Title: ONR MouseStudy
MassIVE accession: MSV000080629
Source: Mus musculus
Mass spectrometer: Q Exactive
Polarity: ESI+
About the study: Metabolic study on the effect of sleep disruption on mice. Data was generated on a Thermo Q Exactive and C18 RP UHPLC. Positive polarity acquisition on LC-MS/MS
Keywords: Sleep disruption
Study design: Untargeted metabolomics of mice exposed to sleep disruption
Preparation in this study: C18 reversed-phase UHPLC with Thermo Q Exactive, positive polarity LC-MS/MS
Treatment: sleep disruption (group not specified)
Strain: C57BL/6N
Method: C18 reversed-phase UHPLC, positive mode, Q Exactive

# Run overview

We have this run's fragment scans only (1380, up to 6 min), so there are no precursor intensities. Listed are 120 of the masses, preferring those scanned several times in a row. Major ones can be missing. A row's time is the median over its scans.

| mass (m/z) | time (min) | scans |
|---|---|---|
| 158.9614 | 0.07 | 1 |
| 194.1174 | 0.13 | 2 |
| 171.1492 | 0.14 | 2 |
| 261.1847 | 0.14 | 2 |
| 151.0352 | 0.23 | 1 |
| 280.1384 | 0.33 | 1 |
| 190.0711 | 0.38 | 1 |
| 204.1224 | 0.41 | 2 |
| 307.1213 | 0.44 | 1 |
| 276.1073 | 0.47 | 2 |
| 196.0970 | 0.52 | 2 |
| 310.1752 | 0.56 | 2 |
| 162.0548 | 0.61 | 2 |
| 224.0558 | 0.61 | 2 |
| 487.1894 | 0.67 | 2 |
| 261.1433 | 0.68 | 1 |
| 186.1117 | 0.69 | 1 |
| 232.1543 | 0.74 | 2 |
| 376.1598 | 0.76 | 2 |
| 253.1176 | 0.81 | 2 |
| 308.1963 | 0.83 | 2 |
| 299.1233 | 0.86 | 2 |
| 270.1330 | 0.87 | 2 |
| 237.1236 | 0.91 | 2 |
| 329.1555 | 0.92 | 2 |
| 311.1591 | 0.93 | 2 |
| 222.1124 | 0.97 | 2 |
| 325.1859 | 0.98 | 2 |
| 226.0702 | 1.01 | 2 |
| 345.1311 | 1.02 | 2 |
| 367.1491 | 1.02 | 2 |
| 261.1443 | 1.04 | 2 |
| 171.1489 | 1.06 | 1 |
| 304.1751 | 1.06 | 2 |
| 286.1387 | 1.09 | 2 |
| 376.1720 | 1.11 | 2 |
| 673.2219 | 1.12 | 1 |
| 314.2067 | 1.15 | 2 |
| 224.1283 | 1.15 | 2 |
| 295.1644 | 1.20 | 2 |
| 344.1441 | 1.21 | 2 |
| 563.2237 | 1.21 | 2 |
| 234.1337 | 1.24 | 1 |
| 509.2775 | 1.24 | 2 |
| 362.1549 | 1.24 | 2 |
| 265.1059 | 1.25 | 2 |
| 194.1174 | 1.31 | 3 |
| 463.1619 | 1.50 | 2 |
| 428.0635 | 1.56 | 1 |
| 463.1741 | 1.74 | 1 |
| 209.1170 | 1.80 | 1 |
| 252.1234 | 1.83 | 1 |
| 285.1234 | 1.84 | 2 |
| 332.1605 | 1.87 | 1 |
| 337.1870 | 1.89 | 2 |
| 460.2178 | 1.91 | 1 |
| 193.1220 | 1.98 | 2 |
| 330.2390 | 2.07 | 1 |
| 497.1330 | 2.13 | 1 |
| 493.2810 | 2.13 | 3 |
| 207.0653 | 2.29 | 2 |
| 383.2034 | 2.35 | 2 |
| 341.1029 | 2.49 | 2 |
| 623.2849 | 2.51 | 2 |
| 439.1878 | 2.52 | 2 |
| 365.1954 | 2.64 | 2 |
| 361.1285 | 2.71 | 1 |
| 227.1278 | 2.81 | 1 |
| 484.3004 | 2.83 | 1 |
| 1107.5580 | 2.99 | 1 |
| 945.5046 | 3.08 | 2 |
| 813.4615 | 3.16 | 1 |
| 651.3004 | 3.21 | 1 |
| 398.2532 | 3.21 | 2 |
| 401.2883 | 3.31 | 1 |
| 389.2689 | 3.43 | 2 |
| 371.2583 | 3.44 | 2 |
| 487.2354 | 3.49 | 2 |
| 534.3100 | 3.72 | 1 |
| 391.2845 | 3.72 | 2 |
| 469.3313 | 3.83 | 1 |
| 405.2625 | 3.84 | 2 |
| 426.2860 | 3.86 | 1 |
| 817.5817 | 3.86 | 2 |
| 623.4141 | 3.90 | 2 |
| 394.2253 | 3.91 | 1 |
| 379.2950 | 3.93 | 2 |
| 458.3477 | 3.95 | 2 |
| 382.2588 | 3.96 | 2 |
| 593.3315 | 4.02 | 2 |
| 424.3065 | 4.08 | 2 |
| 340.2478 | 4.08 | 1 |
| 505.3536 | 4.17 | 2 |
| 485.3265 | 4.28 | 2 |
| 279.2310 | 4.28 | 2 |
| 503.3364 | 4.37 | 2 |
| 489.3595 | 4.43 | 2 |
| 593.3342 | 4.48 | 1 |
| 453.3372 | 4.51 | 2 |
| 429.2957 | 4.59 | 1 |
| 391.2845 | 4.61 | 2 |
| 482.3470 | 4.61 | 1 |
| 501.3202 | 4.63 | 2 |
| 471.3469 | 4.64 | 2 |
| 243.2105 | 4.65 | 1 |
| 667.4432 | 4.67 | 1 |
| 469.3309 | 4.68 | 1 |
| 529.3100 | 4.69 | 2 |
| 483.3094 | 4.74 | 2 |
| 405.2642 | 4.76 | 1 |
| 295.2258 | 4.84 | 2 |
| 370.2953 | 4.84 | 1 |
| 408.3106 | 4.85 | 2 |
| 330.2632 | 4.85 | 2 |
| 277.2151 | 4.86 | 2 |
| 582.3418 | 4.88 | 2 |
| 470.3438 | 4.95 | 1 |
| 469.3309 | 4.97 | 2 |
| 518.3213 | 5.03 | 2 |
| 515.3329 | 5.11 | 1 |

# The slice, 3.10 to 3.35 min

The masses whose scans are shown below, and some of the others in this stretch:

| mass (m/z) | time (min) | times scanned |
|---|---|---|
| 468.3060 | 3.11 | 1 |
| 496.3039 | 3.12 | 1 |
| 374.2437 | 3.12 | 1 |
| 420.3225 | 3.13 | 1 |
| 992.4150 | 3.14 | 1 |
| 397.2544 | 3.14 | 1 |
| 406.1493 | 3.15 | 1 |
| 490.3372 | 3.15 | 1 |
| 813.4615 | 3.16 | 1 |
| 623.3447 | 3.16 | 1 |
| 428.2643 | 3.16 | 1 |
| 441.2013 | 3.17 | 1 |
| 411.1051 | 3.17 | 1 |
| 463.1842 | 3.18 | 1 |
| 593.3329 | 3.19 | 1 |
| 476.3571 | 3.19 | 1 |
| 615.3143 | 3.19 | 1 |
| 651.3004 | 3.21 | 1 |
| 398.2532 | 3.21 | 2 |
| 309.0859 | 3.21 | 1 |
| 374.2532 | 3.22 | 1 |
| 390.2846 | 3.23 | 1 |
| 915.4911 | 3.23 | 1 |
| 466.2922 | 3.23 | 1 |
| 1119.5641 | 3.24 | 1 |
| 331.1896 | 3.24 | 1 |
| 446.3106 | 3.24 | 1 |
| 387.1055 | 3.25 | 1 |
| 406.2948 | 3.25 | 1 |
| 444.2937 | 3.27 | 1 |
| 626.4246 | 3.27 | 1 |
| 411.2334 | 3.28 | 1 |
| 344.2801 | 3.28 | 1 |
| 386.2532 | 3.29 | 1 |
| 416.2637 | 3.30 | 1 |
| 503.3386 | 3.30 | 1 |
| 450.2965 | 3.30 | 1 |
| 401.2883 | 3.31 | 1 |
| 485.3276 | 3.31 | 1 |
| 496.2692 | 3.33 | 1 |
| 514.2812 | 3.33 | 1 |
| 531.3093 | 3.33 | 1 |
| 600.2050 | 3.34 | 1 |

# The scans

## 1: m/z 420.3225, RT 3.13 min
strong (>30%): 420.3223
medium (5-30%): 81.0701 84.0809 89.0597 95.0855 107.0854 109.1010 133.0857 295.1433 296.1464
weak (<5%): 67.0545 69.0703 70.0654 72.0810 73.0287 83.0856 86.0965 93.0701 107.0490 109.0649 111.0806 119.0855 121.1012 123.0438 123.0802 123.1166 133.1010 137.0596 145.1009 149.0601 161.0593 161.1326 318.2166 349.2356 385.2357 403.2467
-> Small ions: 161.1326 C12H17+, 145.1009 C11H13+, 133.1010 C10H13+, 123.1166 C9H15+, 121.1012 C9H13+, 119.0855 C9H11+, 111.0806 C7H11O+, 109.1010 C8H13+, 109.0649 C7H9O+, 107.0854 C8H11+, 95.0855 C7H11+, 93.0701 C7H9+, 89.0597 C4H9O2+, 86.0965 C5H12N+, 84.0809 C5H10N+, 83.0856 C6H11+, 81.0701 C6H9+, 73.0287 C3H5O2+, 72.0810 C4H10N+, 70.0654 C4H8N+, 69.0703 C5H9+, 67.0545 C5H7+. Commonly read as 89.0597 (polyethylene glycol unit), 84.0809 (lysine or pipecolate immonium), 70.0654 (proline immonium), though other structures fit.

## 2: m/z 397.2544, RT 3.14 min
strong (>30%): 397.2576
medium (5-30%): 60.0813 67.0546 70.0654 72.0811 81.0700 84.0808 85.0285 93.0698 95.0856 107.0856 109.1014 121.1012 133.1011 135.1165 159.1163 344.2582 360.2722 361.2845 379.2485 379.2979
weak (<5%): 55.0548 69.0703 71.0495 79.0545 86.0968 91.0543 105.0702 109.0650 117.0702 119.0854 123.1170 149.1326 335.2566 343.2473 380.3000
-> Small ions: 159.1163 C12H15+, 149.1326 C11H17+, 135.1165 C10H15+, 133.1011 C10H13+, 123.1170 C9H15+, 121.1012 C9H13+, 119.0854 C9H11+, 117.0702 C9H9+, 109.1014 C8H13+, 109.0650 C7H9O+, 107.0856 C8H11+, 105.0702 C8H9+, 95.0856 C7H11+, 93.0698 C7H9+, 91.0543 C7H7+, 86.0968 C5H12N+, 85.0285 C4H5O2+, 84.0808 C5H10N+, 81.0700 C6H9+, 79.0545 C6H7+, 72.0811 C4H10N+, 71.0495 C4H7O+, 70.0654 C4H8N+, 69.0703 C5H9+, 67.0546 C5H7+, 60.0813 C3H10N+, 55.0548 C4H7+. Commonly read as 91.0543 (benzyl or tropylium), 86.0968 (leucine or isoleucine immonium), 85.0285 (the acylcarnitine marker), though other structures fit.

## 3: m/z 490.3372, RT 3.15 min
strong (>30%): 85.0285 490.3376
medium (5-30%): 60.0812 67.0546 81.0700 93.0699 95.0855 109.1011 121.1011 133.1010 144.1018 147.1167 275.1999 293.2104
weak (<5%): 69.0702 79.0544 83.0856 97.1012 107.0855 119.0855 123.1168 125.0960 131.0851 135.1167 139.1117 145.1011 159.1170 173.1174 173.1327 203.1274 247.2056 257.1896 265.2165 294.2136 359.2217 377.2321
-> Tentatively the lipid CAR 18:1;O4 (C25H47NO8, [M+H]+).
Peak assignments: 490.3376: C25H48NO8+ precursor | 377.2321: C22H33O5+ | 359.2217: C22H31O4+ | 265.2165: C17H29O2+ | 257.1896: C18H25O+ | 247.2056: C17H27O+ | 203.1274: C10H19O4+ | 173.1327: C13H17+ | 173.1174: C9H17O3+ | 159.1170: C12H15+ | 147.1167: C11H15+ | 145.1011: C11H13+ | 144.1018: C7H14NO2+ | 139.1117: C9H15O+ | 135.1167: C10H15+ | 133.1010: C10H13+ | 131.0851: C10H11+ | 125.0960: C8H13O+ | 123.1168: C9H15+ | 121.1011: C9H13+ | 119.0855: C9H11+ | 109.1011: C8H13+ | 107.0855: C8H11+ | 97.1012: C7H13+ | 95.0855: C7H11+ | 93.0699: C7H9+ | 85.0285: C4H5O2+ | 83.0856: C6H11+ | 81.0700: C6H9+ | 79.0544: C6H7+ | 69.0702: C5H9+ | 67.0546: C5H7+ | 60.0812: C3H10N+

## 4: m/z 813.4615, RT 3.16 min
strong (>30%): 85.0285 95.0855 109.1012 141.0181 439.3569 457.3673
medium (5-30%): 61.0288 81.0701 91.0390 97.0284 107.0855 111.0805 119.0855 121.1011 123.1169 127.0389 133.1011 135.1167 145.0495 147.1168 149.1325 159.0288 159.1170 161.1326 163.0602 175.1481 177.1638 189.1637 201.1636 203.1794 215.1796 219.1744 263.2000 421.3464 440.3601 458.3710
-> [M+H]+ of C42H68O15; a weak lead is Kudzusaponin SA1, CC1(C)CC2C3=CCC4C5(C)CCC(OC6OC(C(=O)O)C(O)C(O)C6OC6OC(CO)C(O)C(O)C6O)C(C)(CO)C5CCC4(C)C3(C)CCC2(C)C(O)C1O or something close to it.
Peak assignments: 457.3673: C30H49O3+ | 439.3569: C30H47O2+ | 421.3464: C30H45O+ | 263.2000: C17H27O2+ | 219.1744: C15H23O+ | 215.1796: C16H23+ | 203.1794: C15H23+ | 201.1636: C15H21+ | 189.1637: C14H21+ | 177.1638: C13H21+ | 175.1481: C13H19+ | 163.0602: C6H11O5+ | 161.1326: C12H17+ | 159.1170: C12H15+ | 159.0288: C6H7O5+ | 149.1325: C11H17+ | 147.1168: C11H15+ | 145.0495: C6H9O4+ | 141.0181: C6H5O4+ | 135.1167: C10H15+ | 133.1011: C10H13+ | 127.0389: C6H7O3+ | 123.1169: C9H15+ | 121.1011: C9H13+ | 119.0855: C9H11+ | 111.0805: C7H11O+ | 109.1012: C8H13+ | 107.0855: C8H11+ | 97.0284: C5H5O2+ | 95.0855: C7H11+ | 91.0390: C3H7O3+ | 85.0285: C4H5O2+ | 81.0701: C6H9+ | 61.0288: C2H5O2+
Structure candidates for C42H68O15 [M+H]+, most likely first: Kudzusaponin SA1, CC1(C)CC2C3=CCC4C5(C)CCC(OC6OC(C(=O)O)C(O)C(O)C6OC6OC(CO)C(O)C(O)C6O)C(C)(CO)C5CCC4(C)C3(C)CCC2(C)C(O)C1O: 9% | CC1(CO)CCC2(CO)C(O)CC3(C)C(=CCC4C5(C)CCC(OC6OC(C(=O)O)C(O)C(OC7OC(CO)C(O)C(O)C7O)C6O)C(C)(C)C5CCC43C)C2C1: 5% | other: 86%

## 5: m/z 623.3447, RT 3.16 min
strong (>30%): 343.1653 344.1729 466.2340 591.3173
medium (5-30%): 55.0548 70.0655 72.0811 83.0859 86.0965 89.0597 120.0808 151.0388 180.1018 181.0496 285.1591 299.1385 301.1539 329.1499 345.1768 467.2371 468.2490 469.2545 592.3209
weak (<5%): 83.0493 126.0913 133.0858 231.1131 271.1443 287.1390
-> Ion formula probably C34H47N4O7+. A better scan would help confirm this.
Peak assignments: 591.3173: C33H43N4O6+ (loss of CH4O) | 468.2490: C26H34N3O5+ (loss of C8H13NO2) | 466.2340: C26H32N3O5+ (loss of C8H15NO2) | 344.1729: C19H24N2O4+• | 343.1653: C19H23N2O4+ | 329.1499: C18H21N2O4+ | 301.1539: C17H21N2O3+ | 299.1385: C17H19N2O3+ | 287.1390: C16H19N2O3+ | 285.1591: C17H21N2O2+ | 271.1443: C16H19N2O2+ | 231.1131: C13H15N2O2+ | 181.0496: C9H9O4+ | 180.1018: C10H14NO2+ | 151.0388: C8H7O3+ | 126.0913: C7H12NO+ | 120.0808: C8H10N+ | 86.0965: C5H12N+ | 83.0859: C6H11+ | 83.0493: C5H7O+ | 72.0811: C4H10N+ | 70.0655: C4H8N+ | 55.0548: C4H7+

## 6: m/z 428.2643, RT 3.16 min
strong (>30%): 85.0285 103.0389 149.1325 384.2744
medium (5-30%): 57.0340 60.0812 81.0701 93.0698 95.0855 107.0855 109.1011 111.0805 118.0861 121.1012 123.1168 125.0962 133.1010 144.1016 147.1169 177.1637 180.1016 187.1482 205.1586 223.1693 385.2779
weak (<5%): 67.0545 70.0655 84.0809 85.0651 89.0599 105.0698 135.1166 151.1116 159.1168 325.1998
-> Losses from the precursor: CO2 to 384.2744. Tentative formulas, best first: C22H38NO7+ 0.66. Assuming C22H38NO7+: assigned product ions: 384.2744 C21H38NO5+, 325.1998 C18H29O5+, 223.1693 C14H23O2+, 205.1586 C14H21O+, 187.1482 C14H19+, 180.1016 C10H14NO2+, 177.1637 C13H21+, 159.1168 C12H15+, 151.1116 C10H15O+, 149.1325 C11H17+, 147.1169 C11H15+, 135.1166 C10H15+, 133.1010 C10H13+, 125.0962 C8H13O+, 123.1168 C9H15+, 121.1012 C9H13+, 111.0805 C7H11O+, 109.1011 C8H13+, 107.0855 C8H11+, 105.0698 C8H9+, 103.0389 C4H7O3+, 95.0855 C7H11+, 93.0698 C7H9+, 89.0599 C4H9O2+, 85.0651 C5H9O+, 85.0285 C4H5O2+, 81.0701 C6H9+, 67.0545 C5H7+, 57.0340 C3H5O+.

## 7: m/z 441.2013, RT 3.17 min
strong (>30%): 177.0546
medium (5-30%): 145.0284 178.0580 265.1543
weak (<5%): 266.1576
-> [M+H]+, C24H28N2O6, N(CCCCNC(=O)C=Cc1ccc(O)c(OC)c1)C(=O)C=Cc1ccc(O)c(OC)c1, Diferuloyl putrescine [level 2] A positional isomer or stereoisomer could give the same spectrum. (Benzenoids / Phenols).
Peak assignments: 265.1543: C14H21N2O3+ from *NCCCCNC(=O)C=Cc1ccc(O)c(OC)c1 | 177.0546: C10H9O3+ feruloyl acylium | 145.0284: C9H5O2+

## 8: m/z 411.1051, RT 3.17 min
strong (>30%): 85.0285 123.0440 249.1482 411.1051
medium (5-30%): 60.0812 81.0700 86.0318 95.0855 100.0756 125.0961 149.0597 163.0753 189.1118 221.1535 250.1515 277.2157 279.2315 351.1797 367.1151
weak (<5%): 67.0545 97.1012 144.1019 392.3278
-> Ion formula probably C22H19O8+. A better scan would help confirm this.
Peak assignments: 411.1051: C22H19O8+ precursor | 163.0753: C10H11O2+ | 149.0597: C9H9O2+ | 123.0440: C7H7O2+ | 95.0855: C7H11+ | 85.0285: C4H5O2+ | 81.0700: C6H9+ | 67.0545: C5H7+

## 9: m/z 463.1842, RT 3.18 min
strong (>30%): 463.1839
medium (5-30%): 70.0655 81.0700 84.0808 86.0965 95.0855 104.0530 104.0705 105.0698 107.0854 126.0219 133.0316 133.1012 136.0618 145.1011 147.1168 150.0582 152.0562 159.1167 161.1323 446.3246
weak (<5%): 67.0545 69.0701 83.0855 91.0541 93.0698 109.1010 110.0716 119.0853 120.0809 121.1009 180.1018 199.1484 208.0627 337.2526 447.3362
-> Elutes with scan 7, and together they fit one molecule, C24H28N2O6, as [M+H]+ there and [M+Na]+ here. [M+Na]+ of C24H28N2O6; best candidate, uncertain: Diferuloyl putrescine, COc1cc(C=CC(=O)NCCCCNC(=O)C=Cc2ccc(O)c(OC)c2)ccc1O. A better scan would help confirm this.
Peak assignments: 463.1839: C24H28N2NaO6+ precursor | 208.0627: C13H8N2O+• | 199.1484: C15H19+ | 180.1018: C10H14NO2+ | 161.1323: C12H17+ | 159.1167: C12H15+ | 152.0562: C4H10NO5+ | 147.1168: C11H15+ | 145.1011: C11H13+ | 133.1012: C10H13+ | 121.1009: C9H13+ | 120.0809: C8H10N+ | 119.0853: C9H11+ | 109.1010: C8H13+ | 107.0854: C8H11+ | 105.0698: C8H9+ | 104.0705: C4H10NO2+ | 95.0855: C7H11+ | 93.0698: C7H9+ | 91.0541: C7H7+ | 86.0965: C5H12N+ | 84.0808: C5H10N+ | 83.0855: C6H11+ | 81.0700: C6H9+ | 70.0655: C4H8N+ | 69.0701: C5H9+ | 67.0545: C5H7+
Structure candidates for C24H28N2O6 [M+Na]+, most likely first: Diferuloyl putrescine, COc1cc(C=CC(=O)NCCCCNC(=O)C=Cc2ccc(O)c(OC)c2)ccc1O: 61% | COc1ccc(C=CC(=O)NCCCCNC(=O)C=Cc2ccc(OC)c(O)c2)cc1O: 4% | other: 35%

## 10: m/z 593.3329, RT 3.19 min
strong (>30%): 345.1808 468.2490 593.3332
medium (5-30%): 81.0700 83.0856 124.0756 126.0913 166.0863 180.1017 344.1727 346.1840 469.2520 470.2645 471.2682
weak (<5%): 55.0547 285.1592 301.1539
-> [M+H]+ of C33H44N4O6; best candidate, uncertain: Urobilinogen, CCC1=C(C)C(Cc2[nH]c(Cc3[nH]c(CC4NC(=O)C(C)=C4CC)c(C)c3CCC(=O)O)c(CCC(=O)O)c2C)NC1=O. Likely class: Tetrapyrroles and derivatives.
Peak assignments: 593.3332: C33H45N4O6+ precursor | 470.2645: C26H36N3O5+ (loss of C7H9NO) | 468.2490: C26H34N3O5+ (loss of C7H11NO) | 345.1808: C19H25N2O4+ | 301.1539: C17H21N2O3+ | 285.1592: C17H21N2O2+ | 180.1017: C10H14NO2+ | 166.0863: C9H12NO2+ | 126.0913: C7H12NO+ | 124.0756: C7H10NO+ | 83.0856: C6H11+ | 81.0700: C6H9+ | 55.0547: C4H7+
Structure candidates for C33H44N4O6 [M+H]+, most likely first: Urobilinogen, CCC1=C(C)C(Cc2[nH]c(Cc3[nH]c(CC4NC(=O)C(C)=C4CC)c(C)c3CCC(=O)O)c(CCC(=O)O)c2C)NC1=O: 57% | CCC=C(C)C(Cc1[nH]c(C=C2N=C(CC3NC(=O)C(C)=C3CC)C(C)=C2CCC(=O)O)c(CCC(=O)O)c1C)NC=O: 4% | CCC1=C(C)C(Cc2[nH]c(Cc3[nH]c(CC4NC(=O)C(CC)=C4C)c(C)c3CCC(=O)O)c(CCC(=O)O)c2C)NC1=O: 4% | other: 35%

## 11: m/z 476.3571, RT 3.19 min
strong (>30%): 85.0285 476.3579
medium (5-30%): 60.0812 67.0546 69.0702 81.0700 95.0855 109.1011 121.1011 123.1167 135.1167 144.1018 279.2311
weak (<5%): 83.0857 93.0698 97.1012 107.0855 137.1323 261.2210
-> Tentatively the lipid CAR 18:0;O3 (C25H49NO7, [M+H]+).
Peak assignments: 476.3579: C25H50NO7+ precursor | 261.2210: C18H29O+ | 144.1018: C7H14NO2+ | 137.1323: C10H17+ | 135.1167: C10H15+ | 123.1167: C9H15+ | 121.1011: C9H13+ | 109.1011: C8H13+ | 107.0855: C8H11+ | 97.1012: C7H13+ | 95.0855: C7H11+ | 93.0698: C7H9+ | 85.0285: C4H5O2+ | 83.0857: C6H11+ | 81.0700: C6H9+ | 69.0702: C5H9+ | 67.0546: C5H7+ | 60.0812: C3H10N+

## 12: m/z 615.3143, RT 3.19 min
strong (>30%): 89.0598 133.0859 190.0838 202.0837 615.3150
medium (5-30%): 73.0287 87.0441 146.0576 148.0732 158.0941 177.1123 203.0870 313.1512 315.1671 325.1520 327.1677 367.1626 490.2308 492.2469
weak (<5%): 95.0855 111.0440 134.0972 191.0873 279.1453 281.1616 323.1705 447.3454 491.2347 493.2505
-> Comes out with scan 10, and the two masses fit one molecule, C33H44N4O6, as [M+H]+ there and [M+Na]+ here. [M+Na]+ of C33H44N4O6; best candidate, uncertain: Urobilinogen, CCC1=C(C)C(Cc2[nH]c(Cc3[nH]c(CC4NC(=O)C(C)=C4CC)c(C)c3CCC(=O)O)c(CCC(=O)O)c2C)NC1=O. Likely class: Tetrapyrroles and derivatives. A better scan would help confirm this.
Peak assignments: 615.3150: C33H44N4NaO6+ precursor | 490.2308: C26H33N3NaO5+ (loss of C7H11NO) | 202.0837: C10H13NNaO2+ | 190.0838: C9H13NNaO2+ | 158.0941: C9H13NNa+ | 148.0732: C7H11NNaO+ | 146.0576: C7H9NNaO+ | 134.0972: C9H12N+ | 111.0440: C6H7O2+ | 95.0855: C7H11+ | 87.0441: C4H7O2+ | 73.0287: C3H5O2+
Structure candidates for C33H44N4O6 [M+Na]+, most likely first: Urobilinogen, CCC1=C(C)C(Cc2[nH]c(Cc3[nH]c(CC4NC(=O)C(C)=C4CC)c(C)c3CCC(=O)O)c(CCC(=O)O)c2C)NC1=O: 57% | CCC1=C(C)C(Cc2[nH]c(Cc3[nH]c(CC4NC(=O)C(CC)=C4C)c(C)c3CCC(=O)O)c(CCC(=O)O)c2C)NC1=O: 3% | other: 40%

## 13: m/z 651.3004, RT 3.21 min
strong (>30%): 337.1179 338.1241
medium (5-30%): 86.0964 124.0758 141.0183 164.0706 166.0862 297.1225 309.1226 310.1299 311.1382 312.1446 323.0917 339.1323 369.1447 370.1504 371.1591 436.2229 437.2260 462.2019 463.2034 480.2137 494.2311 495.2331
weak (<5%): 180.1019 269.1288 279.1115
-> Small ions: 124.0758 C7H10NO+, 86.0964 C5H12N+.

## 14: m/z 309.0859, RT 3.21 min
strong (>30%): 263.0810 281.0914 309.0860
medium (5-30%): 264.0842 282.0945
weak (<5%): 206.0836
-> Likely Flazin, O=C(O)c1cc2c([nH]c3ccccc32)c(-c2ccc(CO)o2)n1 (C17H12N2O4, [M+H]+).
Peak assignments: 309.0860: C17H13N2O4+ precursor | 281.0914: C16H13N2O3+ (loss of CO) | 263.0810: C16H11N2O2+ (loss of CH2O2)
Structure candidates for C17H12N2O4 [M+H]+, most likely first: Flazin, O=C(O)c1cc2c([nH]c3ccccc32)c(-c2ccc(CO)o2)n1: 75% | other: 25%

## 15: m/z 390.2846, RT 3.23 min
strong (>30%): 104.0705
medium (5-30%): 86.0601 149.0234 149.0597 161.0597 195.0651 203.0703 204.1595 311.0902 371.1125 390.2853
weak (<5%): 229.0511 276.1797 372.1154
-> Small ions: 104.0705 C4H10NO2+, 86.0601 C4H8NO+. Tentative formulas, best first: C20H40NO6+ 0.47.

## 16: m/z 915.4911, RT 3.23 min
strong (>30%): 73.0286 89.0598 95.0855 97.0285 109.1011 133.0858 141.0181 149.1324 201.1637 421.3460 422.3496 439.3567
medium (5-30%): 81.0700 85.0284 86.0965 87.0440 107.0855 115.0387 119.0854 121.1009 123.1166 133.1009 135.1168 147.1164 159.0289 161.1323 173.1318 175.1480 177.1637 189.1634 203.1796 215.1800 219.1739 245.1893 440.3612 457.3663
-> Small ions: 173.1318 C13H17+, 161.1323 C12H17+, 149.1324 C11H17+, 147.1164 C11H15+, 135.1168 C10H15+, 133.1009 C10H13+, 123.1166 C9H15+, 121.1009 C9H13+, 119.0854 C9H11+, 115.0387 C5H7O3+, 109.1011 C8H13+, 107.0855 C8H11+, 97.0285 C5H5O2+, 95.0855 C7H11+, 89.0598 C4H9O2+, 87.0440 C4H7O2+, 86.0965 C5H12N+, 85.0284 C4H5O2+, 81.0700 C6H9+, 73.0286 C3H5O2+. Commonly read as 89.0598 (polyethylene glycol unit), 86.0965 (leucine or isoleucine immonium), though other structures fit.

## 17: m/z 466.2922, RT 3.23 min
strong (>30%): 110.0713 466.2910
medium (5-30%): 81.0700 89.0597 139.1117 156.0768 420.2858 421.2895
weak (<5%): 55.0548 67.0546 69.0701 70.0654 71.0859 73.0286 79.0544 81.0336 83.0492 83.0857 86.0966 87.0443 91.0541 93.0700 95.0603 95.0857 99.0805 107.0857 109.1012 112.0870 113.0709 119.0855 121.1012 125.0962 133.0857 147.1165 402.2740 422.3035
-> Ion formula probably C24H40N3O6+.
Peak assignments: 466.2910: C24H40N3O6+ precursor | 422.3035: C23H40N3O4+ (loss of CO2) | 420.2858: C23H38N3O4+ (loss of CH2O2) | 402.2740: C23H36N3O3+ (loss of CH2O2 + H2O) | 156.0768: C6H10N3O2+ | 147.1165: C11H15+ | 139.1117: C9H15O+ | 125.0962: C8H13O+ | 121.1012: C9H13+ | 119.0855: C9H11+ | 113.0709: C5H9N2O+ | 112.0870: C5H10N3+ | 110.0713: C5H8N3+ | 109.1012: C8H13+ | 107.0857: C8H11+ | 99.0805: C6H11O+ | 95.0857: C7H11+ | 95.0603: C5H7N2+ | 93.0700: C7H9+ | 91.0541: C7H7+ | 87.0443: C4H7O2+ | 86.0966: C5H12N+ | 83.0857: C6H11+ | 83.0492: C5H7O+ | 81.0700: C6H9+ | 81.0336: C5H5O+ | 79.0544: C6H7+ | 73.0286: C3H5O2+ | 71.0859: C5H11+ | 70.0654: C4H8N+ | 69.0701: C5H9+ | 67.0546: C5H7+ | 55.0548: C4H7+

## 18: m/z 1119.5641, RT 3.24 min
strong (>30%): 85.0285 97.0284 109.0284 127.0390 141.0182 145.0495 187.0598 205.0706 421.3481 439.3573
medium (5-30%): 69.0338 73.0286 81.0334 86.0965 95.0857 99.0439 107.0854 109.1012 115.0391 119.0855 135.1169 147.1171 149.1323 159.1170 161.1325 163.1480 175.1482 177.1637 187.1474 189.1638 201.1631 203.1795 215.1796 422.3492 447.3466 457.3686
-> Ion formula probably C54H87O24+. Another ion of the same compound would help confirm this.
Peak assignments: 457.3686: C30H49O3+ | 447.3466: C28H47O4+ | 439.3573: C30H47O2+ | 421.3481: C30H45O+ | 215.1796: C16H23+ | 205.0706: C8H13O6+ | 203.1795: C15H23+ | 201.1631: C15H21+ | 189.1638: C14H21+ | 187.1474: C14H19+ | 187.0598: C8H11O5+ | 177.1637: C13H21+ | 175.1482: C13H19+ | 163.1480: C12H19+ | 161.1325: C12H17+ | 159.1170: C12H15+ | 149.1323: C11H17+ | 147.1171: C11H15+ | 145.0495: C6H9O4+ | 141.0182: C6H5O4+ | 135.1169: C10H15+ | 127.0390: C6H7O3+ | 119.0855: C9H11+ | 115.0391: C5H7O3+ | 109.1012: C8H13+ | 109.0284: C6H5O2+ | 107.0854: C8H11+ | 99.0439: C5H7O2+ | 97.0284: C5H5O2+ | 95.0857: C7H11+ | 85.0285: C4H5O2+ | 81.0334: C5H5O+ | 73.0286: C3H5O2+ | 69.0338: C4H5O+

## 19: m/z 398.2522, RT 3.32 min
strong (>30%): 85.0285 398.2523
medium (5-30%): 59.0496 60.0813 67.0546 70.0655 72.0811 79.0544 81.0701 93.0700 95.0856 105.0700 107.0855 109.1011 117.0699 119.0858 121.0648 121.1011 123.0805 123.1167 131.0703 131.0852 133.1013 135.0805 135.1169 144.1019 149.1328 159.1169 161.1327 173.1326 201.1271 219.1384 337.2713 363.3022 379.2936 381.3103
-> Level 3: CAR 14:3;O2 | C21H35NO6 | [M+H]+.
Peak assignments: 398.2523: C21H36NO6+ precursor | 219.1384: C14H19O2+ (loss of C7H17NO4) | 201.1271: C14H17O+ | 173.1326: C13H17+ | 161.1327: C12H17+ | 159.1169: C12H15+ | 149.1328: C11H17+ | 144.1019: C7H14NO2+ | 135.1169: C10H15+ | 135.0805: C9H11O+ | 133.1013: C10H13+ | 131.0852: C10H11+ | 131.0703: C6H11O3+ | 123.1167: C9H15+ | 123.0805: C8H11O+ | 121.1011: C9H13+ | 121.0648: C8H9O+ | 119.0858: C9H11+ | 117.0699: C9H9+ | 109.1011: C8H13+ | 107.0855: C8H11+ | 105.0700: C8H9+ | 95.0856: C7H11+ | 93.0700: C7H9+ | 85.0285: C4H5O2+ | 81.0701: C6H9+ | 79.0544: C6H7+ | 72.0811: C4H10N+ | 70.0655: C4H8N+ | 67.0546: C5H7+ | 60.0813: C3H10N+ | 59.0496: C3H7O+

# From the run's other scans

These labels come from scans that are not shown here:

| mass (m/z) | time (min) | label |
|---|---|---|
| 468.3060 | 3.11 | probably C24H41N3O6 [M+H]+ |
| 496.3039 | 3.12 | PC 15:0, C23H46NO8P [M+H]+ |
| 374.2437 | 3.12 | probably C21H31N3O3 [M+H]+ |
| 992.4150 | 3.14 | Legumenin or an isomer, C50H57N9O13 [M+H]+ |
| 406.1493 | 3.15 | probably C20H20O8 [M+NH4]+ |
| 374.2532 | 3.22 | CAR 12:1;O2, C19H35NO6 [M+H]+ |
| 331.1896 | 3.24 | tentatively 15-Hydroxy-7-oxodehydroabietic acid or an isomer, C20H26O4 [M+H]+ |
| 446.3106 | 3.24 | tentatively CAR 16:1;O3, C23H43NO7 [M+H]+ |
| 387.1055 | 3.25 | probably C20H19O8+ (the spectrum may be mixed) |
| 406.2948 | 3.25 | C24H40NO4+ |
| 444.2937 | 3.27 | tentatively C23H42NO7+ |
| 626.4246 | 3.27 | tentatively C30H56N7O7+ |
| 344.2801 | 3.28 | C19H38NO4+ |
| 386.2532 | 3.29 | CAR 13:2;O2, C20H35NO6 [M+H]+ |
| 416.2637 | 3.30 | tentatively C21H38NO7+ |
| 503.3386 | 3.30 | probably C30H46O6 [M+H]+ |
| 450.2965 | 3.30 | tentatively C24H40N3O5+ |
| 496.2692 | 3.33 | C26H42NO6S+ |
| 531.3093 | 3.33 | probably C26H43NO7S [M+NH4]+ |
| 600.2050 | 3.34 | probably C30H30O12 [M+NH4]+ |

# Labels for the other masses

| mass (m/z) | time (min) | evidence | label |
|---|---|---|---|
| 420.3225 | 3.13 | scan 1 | unknown |
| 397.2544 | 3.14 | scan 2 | unknown |
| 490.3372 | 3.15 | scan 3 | tentatively CAR 18:1;O4, C25H47NO8 [M+H]+ |
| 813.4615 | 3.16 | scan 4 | tentatively Kudzusaponin SA1 or an isomer, C42H68O15 [M+H]+ |
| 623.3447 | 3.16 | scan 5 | tentatively C34H47N4O7+ |
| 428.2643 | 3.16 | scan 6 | unknown |
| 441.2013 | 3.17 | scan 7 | putatively Diferuloyl putrescine, C24H28N2O6 [M+H]+ |
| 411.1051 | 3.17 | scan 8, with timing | tentatively C22H19O8+, though it may just be [M+Na]+ of the molecule that gives 406.1493 (C20H20O8) |
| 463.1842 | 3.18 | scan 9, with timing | probably [M+Na]+ of the molecule that gives 441.2013 (putatively Diferuloyl putrescine) |
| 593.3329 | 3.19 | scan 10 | tentatively Urobilinogen, C33H44N4O6 [M+H]+ |
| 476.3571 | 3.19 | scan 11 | tentatively CAR 18:0;O3, C25H49NO7 [M+H]+ |
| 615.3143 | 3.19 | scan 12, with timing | probably [M+Na]+ of the molecule that gives 593.3329 (tentatively Urobilinogen) |
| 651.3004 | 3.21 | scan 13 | unknown |
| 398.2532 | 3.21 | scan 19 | CAR 14:3;O2, C21H35NO6 [M+H]+ |
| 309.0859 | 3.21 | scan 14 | likely Flazin, C17H12N2O4 [M+H]+ |
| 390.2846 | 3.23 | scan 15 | unknown |
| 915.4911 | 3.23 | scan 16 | unknown |
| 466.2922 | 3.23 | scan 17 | tentatively C24H40N3O6+ |
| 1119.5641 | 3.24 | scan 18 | tentatively C54H87O24+ |
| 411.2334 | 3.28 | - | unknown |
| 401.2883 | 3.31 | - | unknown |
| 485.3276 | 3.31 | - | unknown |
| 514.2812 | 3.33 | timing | probably [M+H]+ of the molecule that gives 531.3093 (C26H43NO7S) |

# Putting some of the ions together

- At 3.17 min, 2 masses probably come from one molecule, putatively Diferuloyl putrescine (C24H28N2O6): 441.2013 [M+H]+ and 463.1842 [M+Na]+.
- At 3.19 min, 2 masses probably come from one molecule, tentatively Urobilinogen (C33H44N4O6): 593.3329 [M+H]+ and 615.3143 [M+Na]+.
- At 3.33 min, 2 masses probably come from one molecule, C26H43NO7S: 531.3093 [M+NH4]+ and 514.2812 [M+H]+.